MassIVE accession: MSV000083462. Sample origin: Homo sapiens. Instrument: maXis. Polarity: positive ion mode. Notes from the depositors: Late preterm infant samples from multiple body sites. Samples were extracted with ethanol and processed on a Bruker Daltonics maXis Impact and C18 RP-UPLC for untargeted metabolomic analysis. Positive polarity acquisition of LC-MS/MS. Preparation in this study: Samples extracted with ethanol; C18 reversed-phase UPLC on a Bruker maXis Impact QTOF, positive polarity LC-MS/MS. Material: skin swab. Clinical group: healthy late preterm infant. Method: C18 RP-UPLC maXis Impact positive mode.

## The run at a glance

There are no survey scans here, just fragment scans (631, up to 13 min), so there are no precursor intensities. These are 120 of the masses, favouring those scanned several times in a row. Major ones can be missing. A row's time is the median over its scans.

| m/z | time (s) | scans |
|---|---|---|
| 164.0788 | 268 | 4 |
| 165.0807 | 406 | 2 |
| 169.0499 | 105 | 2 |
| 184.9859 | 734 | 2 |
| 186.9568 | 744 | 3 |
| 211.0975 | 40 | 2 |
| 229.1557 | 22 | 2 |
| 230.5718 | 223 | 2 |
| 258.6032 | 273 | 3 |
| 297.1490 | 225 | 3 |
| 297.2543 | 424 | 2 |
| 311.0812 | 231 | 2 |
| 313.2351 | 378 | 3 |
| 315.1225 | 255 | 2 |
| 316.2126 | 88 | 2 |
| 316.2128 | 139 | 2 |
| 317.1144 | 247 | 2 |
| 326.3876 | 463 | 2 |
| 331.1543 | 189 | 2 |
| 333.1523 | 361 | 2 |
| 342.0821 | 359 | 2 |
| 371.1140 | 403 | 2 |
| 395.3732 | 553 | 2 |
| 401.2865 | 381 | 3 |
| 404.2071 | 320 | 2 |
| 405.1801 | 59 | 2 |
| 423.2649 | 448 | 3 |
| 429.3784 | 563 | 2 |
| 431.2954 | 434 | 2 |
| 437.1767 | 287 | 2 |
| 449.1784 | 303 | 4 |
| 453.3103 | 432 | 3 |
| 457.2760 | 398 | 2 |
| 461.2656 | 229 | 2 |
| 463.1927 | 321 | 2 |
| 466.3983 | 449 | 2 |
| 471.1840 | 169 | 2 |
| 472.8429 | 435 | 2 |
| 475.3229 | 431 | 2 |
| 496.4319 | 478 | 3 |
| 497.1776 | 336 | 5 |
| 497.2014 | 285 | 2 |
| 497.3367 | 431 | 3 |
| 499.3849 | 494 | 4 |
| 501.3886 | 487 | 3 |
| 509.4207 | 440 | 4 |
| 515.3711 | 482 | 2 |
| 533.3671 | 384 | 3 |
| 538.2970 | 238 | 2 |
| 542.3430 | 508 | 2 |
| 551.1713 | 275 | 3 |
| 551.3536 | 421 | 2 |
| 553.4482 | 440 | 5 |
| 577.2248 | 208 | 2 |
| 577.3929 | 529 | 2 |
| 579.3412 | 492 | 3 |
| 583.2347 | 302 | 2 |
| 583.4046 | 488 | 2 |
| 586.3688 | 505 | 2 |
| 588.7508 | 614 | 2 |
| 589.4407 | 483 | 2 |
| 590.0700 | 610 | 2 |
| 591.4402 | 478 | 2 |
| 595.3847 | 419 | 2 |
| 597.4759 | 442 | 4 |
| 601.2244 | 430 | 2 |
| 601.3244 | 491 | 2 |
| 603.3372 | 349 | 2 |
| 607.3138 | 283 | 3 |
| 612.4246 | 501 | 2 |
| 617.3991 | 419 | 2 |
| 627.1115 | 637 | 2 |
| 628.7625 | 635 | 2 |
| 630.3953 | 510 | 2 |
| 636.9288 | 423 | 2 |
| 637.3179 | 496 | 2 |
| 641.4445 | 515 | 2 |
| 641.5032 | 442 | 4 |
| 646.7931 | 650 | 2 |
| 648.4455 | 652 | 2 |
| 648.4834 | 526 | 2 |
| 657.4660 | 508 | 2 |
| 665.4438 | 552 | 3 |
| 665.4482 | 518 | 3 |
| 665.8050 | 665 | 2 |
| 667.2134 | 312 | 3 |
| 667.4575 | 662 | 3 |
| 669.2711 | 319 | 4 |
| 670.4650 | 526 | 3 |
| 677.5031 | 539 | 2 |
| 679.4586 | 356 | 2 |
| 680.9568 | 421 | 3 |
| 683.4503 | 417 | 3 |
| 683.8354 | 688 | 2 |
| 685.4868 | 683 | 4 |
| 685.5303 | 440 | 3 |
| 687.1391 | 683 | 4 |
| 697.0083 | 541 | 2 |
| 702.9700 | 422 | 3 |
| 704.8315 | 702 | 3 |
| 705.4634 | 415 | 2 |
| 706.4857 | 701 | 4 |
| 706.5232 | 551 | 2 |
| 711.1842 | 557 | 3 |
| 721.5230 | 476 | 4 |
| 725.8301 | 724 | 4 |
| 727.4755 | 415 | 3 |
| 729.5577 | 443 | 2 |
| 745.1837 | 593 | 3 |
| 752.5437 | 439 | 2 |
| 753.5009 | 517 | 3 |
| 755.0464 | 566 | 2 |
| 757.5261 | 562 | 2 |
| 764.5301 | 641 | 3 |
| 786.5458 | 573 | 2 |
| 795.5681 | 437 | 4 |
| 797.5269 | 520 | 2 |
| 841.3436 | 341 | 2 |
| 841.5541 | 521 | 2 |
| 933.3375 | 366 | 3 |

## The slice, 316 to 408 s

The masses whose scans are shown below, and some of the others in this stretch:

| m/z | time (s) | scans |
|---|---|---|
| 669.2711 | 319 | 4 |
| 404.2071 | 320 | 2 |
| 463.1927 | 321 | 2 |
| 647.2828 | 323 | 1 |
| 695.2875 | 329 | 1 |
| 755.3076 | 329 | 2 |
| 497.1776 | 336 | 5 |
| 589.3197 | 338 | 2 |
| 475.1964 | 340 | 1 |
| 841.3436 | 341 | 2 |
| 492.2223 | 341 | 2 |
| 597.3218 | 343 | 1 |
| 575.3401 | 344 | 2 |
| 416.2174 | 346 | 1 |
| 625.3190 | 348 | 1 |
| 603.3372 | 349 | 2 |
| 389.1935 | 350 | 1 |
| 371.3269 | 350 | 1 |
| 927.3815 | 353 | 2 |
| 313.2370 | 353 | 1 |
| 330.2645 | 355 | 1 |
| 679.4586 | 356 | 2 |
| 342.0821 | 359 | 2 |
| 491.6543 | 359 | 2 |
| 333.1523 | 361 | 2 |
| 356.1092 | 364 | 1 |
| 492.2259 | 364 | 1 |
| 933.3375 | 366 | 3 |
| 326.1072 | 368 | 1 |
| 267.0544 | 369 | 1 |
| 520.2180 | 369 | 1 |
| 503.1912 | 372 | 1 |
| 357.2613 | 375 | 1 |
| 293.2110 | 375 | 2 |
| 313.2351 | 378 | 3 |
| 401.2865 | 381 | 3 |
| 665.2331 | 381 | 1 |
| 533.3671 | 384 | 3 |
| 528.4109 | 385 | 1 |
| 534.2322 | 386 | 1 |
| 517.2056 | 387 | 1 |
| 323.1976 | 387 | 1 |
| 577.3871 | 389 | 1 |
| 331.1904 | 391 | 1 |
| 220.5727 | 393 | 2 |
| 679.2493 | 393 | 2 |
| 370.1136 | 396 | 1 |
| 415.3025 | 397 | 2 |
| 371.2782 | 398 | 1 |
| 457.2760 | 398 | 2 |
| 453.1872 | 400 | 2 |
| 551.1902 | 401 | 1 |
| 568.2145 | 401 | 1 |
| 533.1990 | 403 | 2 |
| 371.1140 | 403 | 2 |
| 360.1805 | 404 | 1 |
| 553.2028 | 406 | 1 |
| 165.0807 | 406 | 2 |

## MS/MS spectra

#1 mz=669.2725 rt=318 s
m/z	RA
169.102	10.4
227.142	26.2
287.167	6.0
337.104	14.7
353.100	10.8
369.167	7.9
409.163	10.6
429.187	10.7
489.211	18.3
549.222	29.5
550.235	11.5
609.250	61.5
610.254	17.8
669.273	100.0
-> Best ion formula, uncertain: C30H46NaO15+. A better scan would help confirm this.
Peak formulas, by exact mass:
  169.102 C13H13+
  287.167 C18H23O3+
  369.167 C20H26NaO5+
  429.187 C22H30NaO7+
  489.211 C24H34NaO9+
  609.250 C28H42NaO13+ loss of C2H4O2
  669.273 C30H46NaO15+ (precursor)

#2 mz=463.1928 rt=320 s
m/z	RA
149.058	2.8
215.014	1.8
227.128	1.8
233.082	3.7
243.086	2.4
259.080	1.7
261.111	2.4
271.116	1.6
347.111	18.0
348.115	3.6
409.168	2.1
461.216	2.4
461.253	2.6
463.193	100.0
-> C22H32NaO9+; most likely C22H32O9 as [M+Na]+. No structure assigned.
Peak formulas, by exact mass:
  149.058 C7H10NaO2+
  233.082 C13H13O4+
  347.111 C16H20NaO7+
  463.193 C22H32NaO9+ (precursor)

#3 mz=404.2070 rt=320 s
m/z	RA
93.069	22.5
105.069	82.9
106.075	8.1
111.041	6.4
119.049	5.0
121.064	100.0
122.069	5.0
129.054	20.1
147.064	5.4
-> C22H30NO6+; most likely C22H26O6 as [M+NH4]+. No structure assigned.
Candidates for C22H26O6 [M+NH4]+, with the chance of each:
  Cc1ccc(C2OC3COC(c4ccc(C)cc4)OC3C(C(O)CO)O2)cc1: 0.47
  Cc1ccc(C2OCC(C(O)C(O)C3COC(c4ccc(C)cc4)O3)O2)cc1: 0.09
  Cc1ccccc1C1OC2COC(c3ccccc3C)OC2C(C(O)CO)O1: 0.04
  Cc1ccc(C2OCC(C3OC(c4ccc(C)cc4)OC3C(O)CO)O2)cc1: 0.03
  none of these: 0.37
Peak formulas, by exact mass:
  93.069 C7H9+
  105.069 C8H9+
  119.049 C8H7O+
  121.064 C8H9O+
  129.054 C6H9O3+

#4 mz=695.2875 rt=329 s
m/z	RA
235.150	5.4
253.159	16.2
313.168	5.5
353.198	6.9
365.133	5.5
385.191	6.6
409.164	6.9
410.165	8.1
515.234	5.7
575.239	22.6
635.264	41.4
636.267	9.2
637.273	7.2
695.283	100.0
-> C32H48NaO15+; most likely C32H48O15 as [M+Na]+. No structure assigned. A better scan would help confirm this.
Peak formulas, by exact mass:
  235.150 C18H19+
  313.168 C16H25O6+
  385.191 C19H29O8+
  409.164 C22H26NaO6+
  575.239 C26H39O14+
  635.264 C30H44NaO13+ loss of C2H4O2
  695.283 C32H48NaO15+ (precursor)

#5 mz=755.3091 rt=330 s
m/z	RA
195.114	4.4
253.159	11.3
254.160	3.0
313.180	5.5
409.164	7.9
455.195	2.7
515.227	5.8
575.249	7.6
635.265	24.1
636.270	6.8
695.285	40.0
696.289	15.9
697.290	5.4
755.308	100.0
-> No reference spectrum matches. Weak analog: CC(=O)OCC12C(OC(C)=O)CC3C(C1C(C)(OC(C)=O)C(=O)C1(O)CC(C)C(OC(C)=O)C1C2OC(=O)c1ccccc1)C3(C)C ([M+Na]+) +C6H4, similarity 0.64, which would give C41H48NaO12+. Formula: undetermined. Losses from the precursor: C2H4O2 to 695.285, C6H12O6 to 575.249.

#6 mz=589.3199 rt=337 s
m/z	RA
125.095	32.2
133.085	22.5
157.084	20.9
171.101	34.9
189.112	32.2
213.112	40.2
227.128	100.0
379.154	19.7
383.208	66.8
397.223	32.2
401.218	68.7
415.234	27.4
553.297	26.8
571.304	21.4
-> Best ion formula, uncertain: C29H49O12+.
Peak formulas, by exact mass:
  125.095 C8H13O+
  133.085 C6H13O3+
  157.084 C8H13O3+
  171.101 C9H15O3+
  189.112 C9H17O4+
  213.112 C11H17O4+
  227.128 C12H19O4+
  383.208 C20H31O7+
  397.223 C21H33O7+
  401.218 C20H33O8+
  415.234 C21H35O8+
  553.297 C29H45O10+ loss of 2 H2O

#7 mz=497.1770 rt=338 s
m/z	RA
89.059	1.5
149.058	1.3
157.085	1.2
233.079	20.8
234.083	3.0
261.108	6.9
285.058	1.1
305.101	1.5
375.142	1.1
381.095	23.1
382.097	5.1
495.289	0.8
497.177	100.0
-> C25H30NaO9+; most likely C25H30O9 as [M+Na]+. No structure assigned. Class: Benzene and substituted derivatives.
Peak formulas, by exact mass:
  89.059 C4H9O2+
  149.058 C7H10NaO2+
  261.108 C13H18NaO4+
  381.095 C19H18NaO7+
  497.177 C25H30NaO9+ (precursor)

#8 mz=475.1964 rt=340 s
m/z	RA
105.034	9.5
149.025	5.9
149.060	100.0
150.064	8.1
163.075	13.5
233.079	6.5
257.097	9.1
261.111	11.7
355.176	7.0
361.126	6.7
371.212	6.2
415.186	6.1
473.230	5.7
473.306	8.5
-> Appears at about the same time as scan 7, and together they fit one molecule, C25H30O9, as [M+Na]+ there and [M+H]+ here. The ion is then C25H31O9+.
Peak formulas, by exact mass:
  105.034 C7H5O+
  149.025 C8H5O3+
  149.060 C9H9O2+
  163.075 C10H11O2+
  233.079 C13H13O4+
  257.097 C19H13O+
  261.111 C15H17O4+
  355.176 C18H27O7+
  361.126 C19H21O7+

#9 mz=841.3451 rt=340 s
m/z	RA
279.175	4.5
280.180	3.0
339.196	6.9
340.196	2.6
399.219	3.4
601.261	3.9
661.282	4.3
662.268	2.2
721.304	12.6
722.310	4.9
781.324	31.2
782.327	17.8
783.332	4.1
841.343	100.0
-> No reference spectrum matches. Formula: undetermined. Losses from the precursor: C2H4O2 to 781.324, C6H12O6 to 661.282.

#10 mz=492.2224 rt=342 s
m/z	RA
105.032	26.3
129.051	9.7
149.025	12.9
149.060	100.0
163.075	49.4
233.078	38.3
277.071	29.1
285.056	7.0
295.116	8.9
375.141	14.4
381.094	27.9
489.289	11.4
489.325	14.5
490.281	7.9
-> Elutes with scan 7, and the two masses fit one molecule, C25H30O9, as [M+Na]+ there and [M+NH4]+ here. That would make the ion C25H34NO9+.
Peak formulas, by exact mass:
  149.025 C8H5O3+
  149.060 C9H9O2+
  163.075 C10H11O2+
  277.071 C14H13O6+
  295.116 C15H19O6+
  375.141 C20H23O7+

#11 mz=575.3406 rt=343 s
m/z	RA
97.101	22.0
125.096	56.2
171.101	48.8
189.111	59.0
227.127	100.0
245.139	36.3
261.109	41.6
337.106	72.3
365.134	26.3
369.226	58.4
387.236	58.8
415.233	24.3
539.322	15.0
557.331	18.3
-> Best ion formula, uncertain: C29H51O11+.
Peak formulas, by exact mass:
  97.101 C7H13+
  125.096 C8H13O+
  171.101 C9H15O3+
  189.111 C9H17O4+
  227.127 C12H19O4+
  245.139 C12H21O5+
  369.226 C20H33O6+
  387.236 C20H35O7+
  415.233 C21H35O8+
  539.322 C29H47O9+ loss of 2 H2O
  557.331 C29H49O10+ loss of H2O

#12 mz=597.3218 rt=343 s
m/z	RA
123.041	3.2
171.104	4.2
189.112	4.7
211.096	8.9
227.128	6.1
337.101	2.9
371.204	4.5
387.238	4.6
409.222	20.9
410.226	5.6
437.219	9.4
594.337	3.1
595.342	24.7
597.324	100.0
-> Composition C29H50NaO11+; not identified further.
Peak formulas, by exact mass:
  123.041 C5H8NaO2+
  171.104 C9H15O3+
  189.112 C9H17O4+
  437.219 C21H34NaO8+
  597.324 C29H50NaO11+ (precursor)

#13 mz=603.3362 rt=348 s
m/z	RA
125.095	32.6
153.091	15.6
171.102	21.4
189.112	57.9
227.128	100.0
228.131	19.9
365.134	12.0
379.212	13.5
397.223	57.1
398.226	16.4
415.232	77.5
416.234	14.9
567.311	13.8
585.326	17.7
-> Best ion formula, uncertain: C30H51O12+.
Peak formulas, by exact mass:
  125.095 C8H13O+
  153.091 C9H13O2+
  171.102 C9H15O3+
  189.112 C9H17O4+
  227.128 C12H19O4+
  379.212 C21H31O6+
  397.223 C21H33O7+
  415.232 C21H35O8+
  567.311 C30H47O10+ loss of 2 H2O
  585.326 C30H49O11+ loss of H2O

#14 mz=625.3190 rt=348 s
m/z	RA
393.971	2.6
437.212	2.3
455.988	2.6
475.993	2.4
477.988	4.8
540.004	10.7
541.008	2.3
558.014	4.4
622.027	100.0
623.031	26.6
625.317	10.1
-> Best ion formula, uncertain: C30H50NaO12+. A better scan would help confirm this. Some main peaks are unassigned, so the spectrum may be mixed.

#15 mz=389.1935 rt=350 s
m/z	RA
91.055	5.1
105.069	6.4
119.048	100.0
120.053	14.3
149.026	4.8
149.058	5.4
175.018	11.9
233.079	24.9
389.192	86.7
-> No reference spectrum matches. Ranked ion formulas (unconfirmed): C17H29N2O8+ 0.09.

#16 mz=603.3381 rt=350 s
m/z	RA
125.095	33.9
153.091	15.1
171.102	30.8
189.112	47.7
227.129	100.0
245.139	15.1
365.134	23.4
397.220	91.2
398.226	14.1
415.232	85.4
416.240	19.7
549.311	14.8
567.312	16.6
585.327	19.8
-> Composition C30H51O12+; not identified further. This ion alone may not settle the call.
Peak formulas, by exact mass:
  125.095 C8H13O+
  153.091 C9H13O2+
  171.102 C9H15O3+
  189.112 C9H17O4+
  227.129 C12H19O4+
  245.139 C12H21O5+
  397.220 C21H33O7+
  415.232 C21H35O8+
  549.311 C30H45O9+ loss of 3 H2O
  567.312 C30H47O10+ loss of 2 H2O
  585.327 C30H49O11+ loss of H2O

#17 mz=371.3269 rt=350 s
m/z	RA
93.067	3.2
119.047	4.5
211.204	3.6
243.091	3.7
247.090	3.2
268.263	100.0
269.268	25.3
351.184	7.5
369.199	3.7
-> Best ion formula, uncertain: C21H43N2O3+.
Peak formulas, by exact mass:
  119.047 C3H7N2O3+
  268.263 C17H34NO+

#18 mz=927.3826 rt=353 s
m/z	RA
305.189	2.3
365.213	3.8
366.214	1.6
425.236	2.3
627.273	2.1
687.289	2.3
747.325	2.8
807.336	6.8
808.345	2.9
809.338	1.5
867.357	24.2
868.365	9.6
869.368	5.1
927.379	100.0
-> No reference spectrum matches. Formula: undetermined. Losses from the precursor: C2H4O2 to 867.357, C6H12O6 to 747.325.

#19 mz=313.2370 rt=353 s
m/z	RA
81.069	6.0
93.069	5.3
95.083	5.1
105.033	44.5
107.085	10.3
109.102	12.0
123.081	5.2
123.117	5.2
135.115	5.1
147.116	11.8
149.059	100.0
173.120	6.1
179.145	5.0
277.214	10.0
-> Composition C18H33O4+; not identified further. A better scan would help confirm this.
Peak formulas, by exact mass:
  81.069 C6H9+
  93.069 C7H9+
  105.033 C7H5O+
  107.085 C8H11+
  109.102 C8H13+
  123.081 C8H11O+
  123.117 C9H15+
  135.115 C10H15+
  147.116 C11H15+
  149.059 C9H9O2+
  179.145 C12H19O+
  277.214 C18H29O2+ loss of 2 H2O

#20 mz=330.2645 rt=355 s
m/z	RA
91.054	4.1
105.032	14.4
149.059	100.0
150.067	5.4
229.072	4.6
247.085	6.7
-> Best ion formula, uncertain: C18H36NO4+. A better scan would help confirm this.
Peak formulas, by exact mass:
  91.054 C7H7+
  105.032 C7H5O+
  149.059 C9H9O2+

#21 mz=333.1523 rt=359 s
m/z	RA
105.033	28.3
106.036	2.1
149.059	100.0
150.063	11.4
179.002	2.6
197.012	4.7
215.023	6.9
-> [M+NH4]+ of C18H18O5, probably Diethylene glycol dibenzoate, O=C(OCCOCCOC(=O)c1ccccc1)c1ccccc1. What was isolated is the M+1 isotope of that ion.

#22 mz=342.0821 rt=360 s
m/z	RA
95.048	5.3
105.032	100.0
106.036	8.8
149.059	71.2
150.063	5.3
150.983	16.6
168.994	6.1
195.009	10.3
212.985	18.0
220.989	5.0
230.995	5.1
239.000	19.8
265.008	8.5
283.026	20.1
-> Likely calcium adduct ion: CaC17H19N2OCl+.

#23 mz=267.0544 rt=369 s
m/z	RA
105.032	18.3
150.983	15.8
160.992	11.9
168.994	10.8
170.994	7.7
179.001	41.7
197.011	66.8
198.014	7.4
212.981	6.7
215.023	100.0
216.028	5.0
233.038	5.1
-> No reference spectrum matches. Ranked ion formulas (unconfirmed): C9H15O7S+ 0.46.

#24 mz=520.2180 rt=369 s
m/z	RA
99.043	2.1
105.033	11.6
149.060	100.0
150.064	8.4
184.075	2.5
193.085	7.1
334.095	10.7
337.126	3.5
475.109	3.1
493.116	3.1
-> C26H34NO10+; most likely C26H30O10 as [M+NH4]+. No structure assigned. A better scan would help confirm this.
Candidates for C26H30O10 [M+NH4]+, with the chance of each:
  O=C(CCC(=O)OCCOCCOC(=O)c1ccccc1)OCCOCCOC(=O)c1ccccc1 (in silico): 0.21
  none of these: 0.79
Peak formulas, by exact mass:
  105.033 C7H5O+
  149.060 C9H9O2+
  193.085 C11H13O3+
  334.095 C16H16NO7+

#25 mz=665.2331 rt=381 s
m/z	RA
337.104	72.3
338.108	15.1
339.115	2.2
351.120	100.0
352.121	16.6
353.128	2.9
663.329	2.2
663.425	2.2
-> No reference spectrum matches. Ranked ion formulas (unconfirmed): C28H41O18+ 0.14.

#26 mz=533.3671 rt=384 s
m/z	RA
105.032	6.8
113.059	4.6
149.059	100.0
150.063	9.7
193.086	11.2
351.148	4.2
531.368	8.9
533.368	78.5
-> Best ion formula, uncertain: C26H54NaO9+. This ion alone may not settle the call.

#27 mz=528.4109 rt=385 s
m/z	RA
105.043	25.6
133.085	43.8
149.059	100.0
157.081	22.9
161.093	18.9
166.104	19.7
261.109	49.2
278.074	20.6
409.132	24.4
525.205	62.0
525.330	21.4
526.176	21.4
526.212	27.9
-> Best ion formula, uncertain: C26H58NO9+. A better scan would help confirm this.

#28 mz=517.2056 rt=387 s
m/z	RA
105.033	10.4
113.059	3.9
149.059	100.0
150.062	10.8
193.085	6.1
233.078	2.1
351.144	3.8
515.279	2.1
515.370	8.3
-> Best ion formula, uncertain: C27H33O10+.
Candidates for C27H32O10 [M+H]+, with the chance of each:
  O=C(CCCC(=O)OCCOCCOC(=O)c1ccccc1)OCCOCCOC(=O)c1ccccc1 (in silico): 0.15
  CC(C)(C(=O)OCCOCCOC(=O)c1ccccc1)C(=O)OCCOCCOC(=O)c1ccccc1 (in silico): 0.03
  none of these: 0.82
Peak formulas, by exact mass:
  105.033 C7H5O+
  149.059 C9H9O2+
  193.085 C11H13O3+

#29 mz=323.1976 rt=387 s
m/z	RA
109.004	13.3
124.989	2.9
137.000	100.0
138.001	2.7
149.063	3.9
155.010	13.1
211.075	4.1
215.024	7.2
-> [M+H]+ of C15H31O5P, probably butyl 3-dibutoxyphosphorylpropanoate, CCCCOC(=O)CCP(=O)(OCCCC)OCCCC.
Candidates for C15H31O5P [M+H]+, with the chance of each:
  butyl 3-dibutoxyphosphorylpropanoate, CCCCOC(=O)CCP(=O)(OCCCC)OCCCC: 0.71
  none of these: 0.29
Peak formulas, by exact mass:
  109.004 C2H6O3P+
  137.000 C3H6O4P+
  155.010 C3H8O5P+
  211.075 C7H16O5P+

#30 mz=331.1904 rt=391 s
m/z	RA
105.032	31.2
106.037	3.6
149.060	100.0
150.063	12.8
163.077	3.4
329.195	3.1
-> [M+Na]+ of C18H28O4; best candidate, uncertain: 2-(2-heptoxyethoxy)ethyl benzoate, CCCCCCCOCCOCCOC(=O)c1ccccc1.
Candidates for C18H28O4 [M+Na]+, with the chance of each:
  2-(2-heptoxyethoxy)ethyl benzoate, CCCCCCCOCCOCCOC(=O)c1ccccc1: 0.58
  none of these: 0.42
Peak formulas, by exact mass:
  149.060 C9H9O2+

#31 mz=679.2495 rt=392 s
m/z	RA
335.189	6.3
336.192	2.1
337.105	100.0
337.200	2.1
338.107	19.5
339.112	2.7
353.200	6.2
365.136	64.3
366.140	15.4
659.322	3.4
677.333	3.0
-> C38H40NaO10+; most likely C19H20O5 as [2M+Na]+. No structure assigned. This ion alone may not settle the call.
Peak formulas, by exact mass:
  335.189 C19H27O5+
  353.200 C19H29O6+

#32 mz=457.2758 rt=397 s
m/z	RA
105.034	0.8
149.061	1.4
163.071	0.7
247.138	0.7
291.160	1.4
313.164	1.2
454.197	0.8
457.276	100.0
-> Composition C22H42NaO8+; not identified further. A better scan would help confirm this.

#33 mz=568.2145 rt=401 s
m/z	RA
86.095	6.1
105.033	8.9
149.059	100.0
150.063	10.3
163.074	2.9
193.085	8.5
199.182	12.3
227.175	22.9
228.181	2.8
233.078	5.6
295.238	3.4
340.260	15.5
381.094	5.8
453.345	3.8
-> C30H34NO10+; most likely C30H30O10 as [M+NH4]+. No structure assigned. A better scan would help confirm this.
Candidates for C30H30O10 [M+NH4]+, with the chance of each:
  O=C(OCCOCCOC(=O)c1ccccc1C(=O)OCCOCCOC(=O)c1ccccc1)c1ccccc1 (in silico): 0.11
  O=C(OCCOCCOC(=O)c1ccc(C(=O)OCCOCCOC(=O)c2ccccc2)cc1)c1ccccc1 (in silico): 0.04
  none of these: 0.85
Peak formulas, by exact mass:
  105.033 C7H5O+
  149.059 C9H9O2+
  193.085 C11H13O3+
  381.094 C21H17O7+

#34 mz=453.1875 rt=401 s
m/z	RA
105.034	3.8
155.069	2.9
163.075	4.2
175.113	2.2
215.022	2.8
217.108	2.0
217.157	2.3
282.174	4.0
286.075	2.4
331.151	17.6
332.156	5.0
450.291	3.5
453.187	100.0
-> Best ion formula, uncertain: C24H30NaO7+.
Candidates for C24H30O7 [M+Na]+, with the chance of each:
  CC(COCCOCCOCC(C)OC(=O)c1ccccc1)OC(=O)c1ccccc1: 0.26
  O=C(OCCCOCCOCCOCCCOC(=O)c1ccccc1)c1ccccc1 (in silico): 0.03
  none of these: 0.71
Peak formulas, by exact mass:
  105.034 C7H5O+
  175.113 C12H15O+
  217.108 C10H17O5+
  331.151 C17H24NaO5+
  453.187 C24H30NaO7+ (precursor)

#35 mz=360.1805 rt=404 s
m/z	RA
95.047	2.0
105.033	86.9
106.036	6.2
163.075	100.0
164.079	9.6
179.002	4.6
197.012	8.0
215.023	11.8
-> [M+NH4]+ of C20H22O5; best candidate, uncertain: Di(propylene glycol) dibenzoate, CC(COCC(C)OC(=O)c1ccccc1)OC(=O)c1ccccc1.
Candidates for C20H22O5 [M+NH4]+, with the chance of each:
  Di(propylene glycol) dibenzoate, CC(COCC(C)OC(=O)c1ccccc1)OC(=O)c1ccccc1: 0.62
  2-(2-benzoyloxypropoxy)propyl benzoate, CC(COC(=O)c1ccccc1)OCC(C)OC(=O)c1ccccc1: 0.14
  2-(1-benzoyloxypropan-2-yloxy)propyl benzoate, CC(COC(=O)c1ccccc1)OC(C)COC(=O)c1ccccc1: 0.06
  3-(3-benzoyloxypropoxy)propyl benzoate, O=C(OCCCOCCCOC(=O)c1ccccc1)c1ccccc1: 0.04
  none of these: 0.14
Peak formulas, by exact mass:
  105.033 C7H5O+
  163.075 C10H11O2+

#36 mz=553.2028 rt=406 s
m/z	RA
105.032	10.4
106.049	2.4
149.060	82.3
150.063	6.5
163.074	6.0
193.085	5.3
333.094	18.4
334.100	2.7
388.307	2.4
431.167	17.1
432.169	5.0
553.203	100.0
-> Best ion formula, uncertain: C28H34NaO10+. A better scan would help confirm this.
Candidates for C28H34O10 [M+Na]+, with the chance of each:
  bis[2-(2-benzoyloxyethoxy)ethyl] hexanedioate, O=C(CCCCC(=O)OCCOCCOC(=O)c1ccccc1)OCCOCCOC(=O)c1ccccc1: 0.26
  none of these: 0.74
Peak formulas, by exact mass:
  149.060 C9H9O2+
  553.203 C28H34NaO10+ (precursor)

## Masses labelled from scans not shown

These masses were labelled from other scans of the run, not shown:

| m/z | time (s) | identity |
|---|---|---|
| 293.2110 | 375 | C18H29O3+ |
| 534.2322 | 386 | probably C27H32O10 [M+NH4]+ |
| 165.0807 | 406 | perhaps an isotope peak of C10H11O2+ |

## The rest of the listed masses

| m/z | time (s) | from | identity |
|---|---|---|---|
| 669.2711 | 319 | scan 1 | tentatively C30H46NaO15+ |
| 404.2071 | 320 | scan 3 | probably C22H26O6 [M+NH4]+ |
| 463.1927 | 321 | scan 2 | probably C22H32O9 [M+Na]+ |
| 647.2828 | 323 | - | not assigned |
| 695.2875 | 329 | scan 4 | probably C32H48O15 [M+Na]+ |
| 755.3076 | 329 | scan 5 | not assigned |
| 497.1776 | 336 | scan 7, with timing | probably [M+Na]+ of the molecule that gives 475.1964 (C25H30O9) |
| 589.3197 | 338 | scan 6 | tentatively C29H49O12+ |
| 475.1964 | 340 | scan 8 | probably C25H30O9 [M+H]+ |
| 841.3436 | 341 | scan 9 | not assigned |
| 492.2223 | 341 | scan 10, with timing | probably [M+NH4]+ of the molecule that gives 475.1964 (C25H30O9) |
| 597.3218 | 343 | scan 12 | C29H50NaO11+ |
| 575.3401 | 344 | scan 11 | tentatively C29H51O11+ |
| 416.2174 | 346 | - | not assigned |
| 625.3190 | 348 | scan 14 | tentatively C30H50NaO12+ (the spectrum may be mixed) |
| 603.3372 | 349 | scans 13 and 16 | tentatively C30H51O12+ |
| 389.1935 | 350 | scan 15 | not assigned |
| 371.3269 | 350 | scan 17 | tentatively C21H43N2O3+ |
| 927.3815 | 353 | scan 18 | not assigned |
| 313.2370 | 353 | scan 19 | probably C18H33O4+ |
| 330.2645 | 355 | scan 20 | tentatively C18H36NO4+ |
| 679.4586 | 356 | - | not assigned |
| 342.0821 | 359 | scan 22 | probably a calcium adduct ion |
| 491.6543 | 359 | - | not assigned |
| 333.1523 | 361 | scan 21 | perhaps an isotope peak of C18H22NO5+ |
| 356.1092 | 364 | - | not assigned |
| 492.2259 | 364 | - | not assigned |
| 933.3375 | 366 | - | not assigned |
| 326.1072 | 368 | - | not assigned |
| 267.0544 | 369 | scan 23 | not assigned |
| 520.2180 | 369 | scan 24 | probably C26H30O10 [M+NH4]+ |
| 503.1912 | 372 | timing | probably [M+H]+ of the molecule that gives 520.2180 (C26H30O10) |
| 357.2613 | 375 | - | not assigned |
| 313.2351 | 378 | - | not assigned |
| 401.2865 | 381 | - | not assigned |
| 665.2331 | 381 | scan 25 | not assigned |
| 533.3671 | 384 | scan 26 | tentatively C26H54NaO9+ |
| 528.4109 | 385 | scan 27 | tentatively C26H58NO9+ |
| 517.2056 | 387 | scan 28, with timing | probably [M+H]+ of the molecule that gives 534.2322 (C27H32O10) |
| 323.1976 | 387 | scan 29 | likely butyl 3-dibutoxyphosphorylpropanoate, C15H31O5P [M+H]+, usually a lab contaminant |
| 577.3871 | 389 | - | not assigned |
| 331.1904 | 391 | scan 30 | tentatively 2-(2-heptoxyethoxy)ethyl benzoate, C18H28O4 [M+Na]+, usually a lab contaminant |
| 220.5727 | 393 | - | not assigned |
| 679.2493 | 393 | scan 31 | probably C19H20O5 [2M+Na]+ |
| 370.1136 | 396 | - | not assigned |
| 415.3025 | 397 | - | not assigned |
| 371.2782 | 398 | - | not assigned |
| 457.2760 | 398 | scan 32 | probably C22H42NaO8+ |
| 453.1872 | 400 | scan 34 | tentatively C24H30NaO7+ |
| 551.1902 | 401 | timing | probably [M+H]+ of the molecule that gives 568.2145 (C30H30O10) |
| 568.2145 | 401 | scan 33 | probably C30H30O10 [M+NH4]+ |
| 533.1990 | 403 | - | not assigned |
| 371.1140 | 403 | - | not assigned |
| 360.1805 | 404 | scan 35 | tentatively Di(propylene glycol) dibenzoate, C20H22O5 [M+NH4]+, usually a lab contaminant |
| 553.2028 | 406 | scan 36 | tentatively C28H34NaO10+ |

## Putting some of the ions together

- At 340 s, 3 masses probably come from one molecule, C25H30O9: 475.1964 [M+H]+, 497.1776 [M+Na]+ and 492.2223 [M+NH4]+.
- At 369 s, 2 masses probably come from one molecule, C26H30O10: 520.2180 [M+NH4]+ and 503.1912 [M+H]+.
- At 386 s, 2 masses probably come from one molecule, C27H32O10: 534.2322 [M+NH4]+ and 517.2056 [M+H]+.
- At 401 s, 2 masses probably come from one molecule, C30H30O10: 568.2145 [M+NH4]+ and 551.1902 [M+H]+.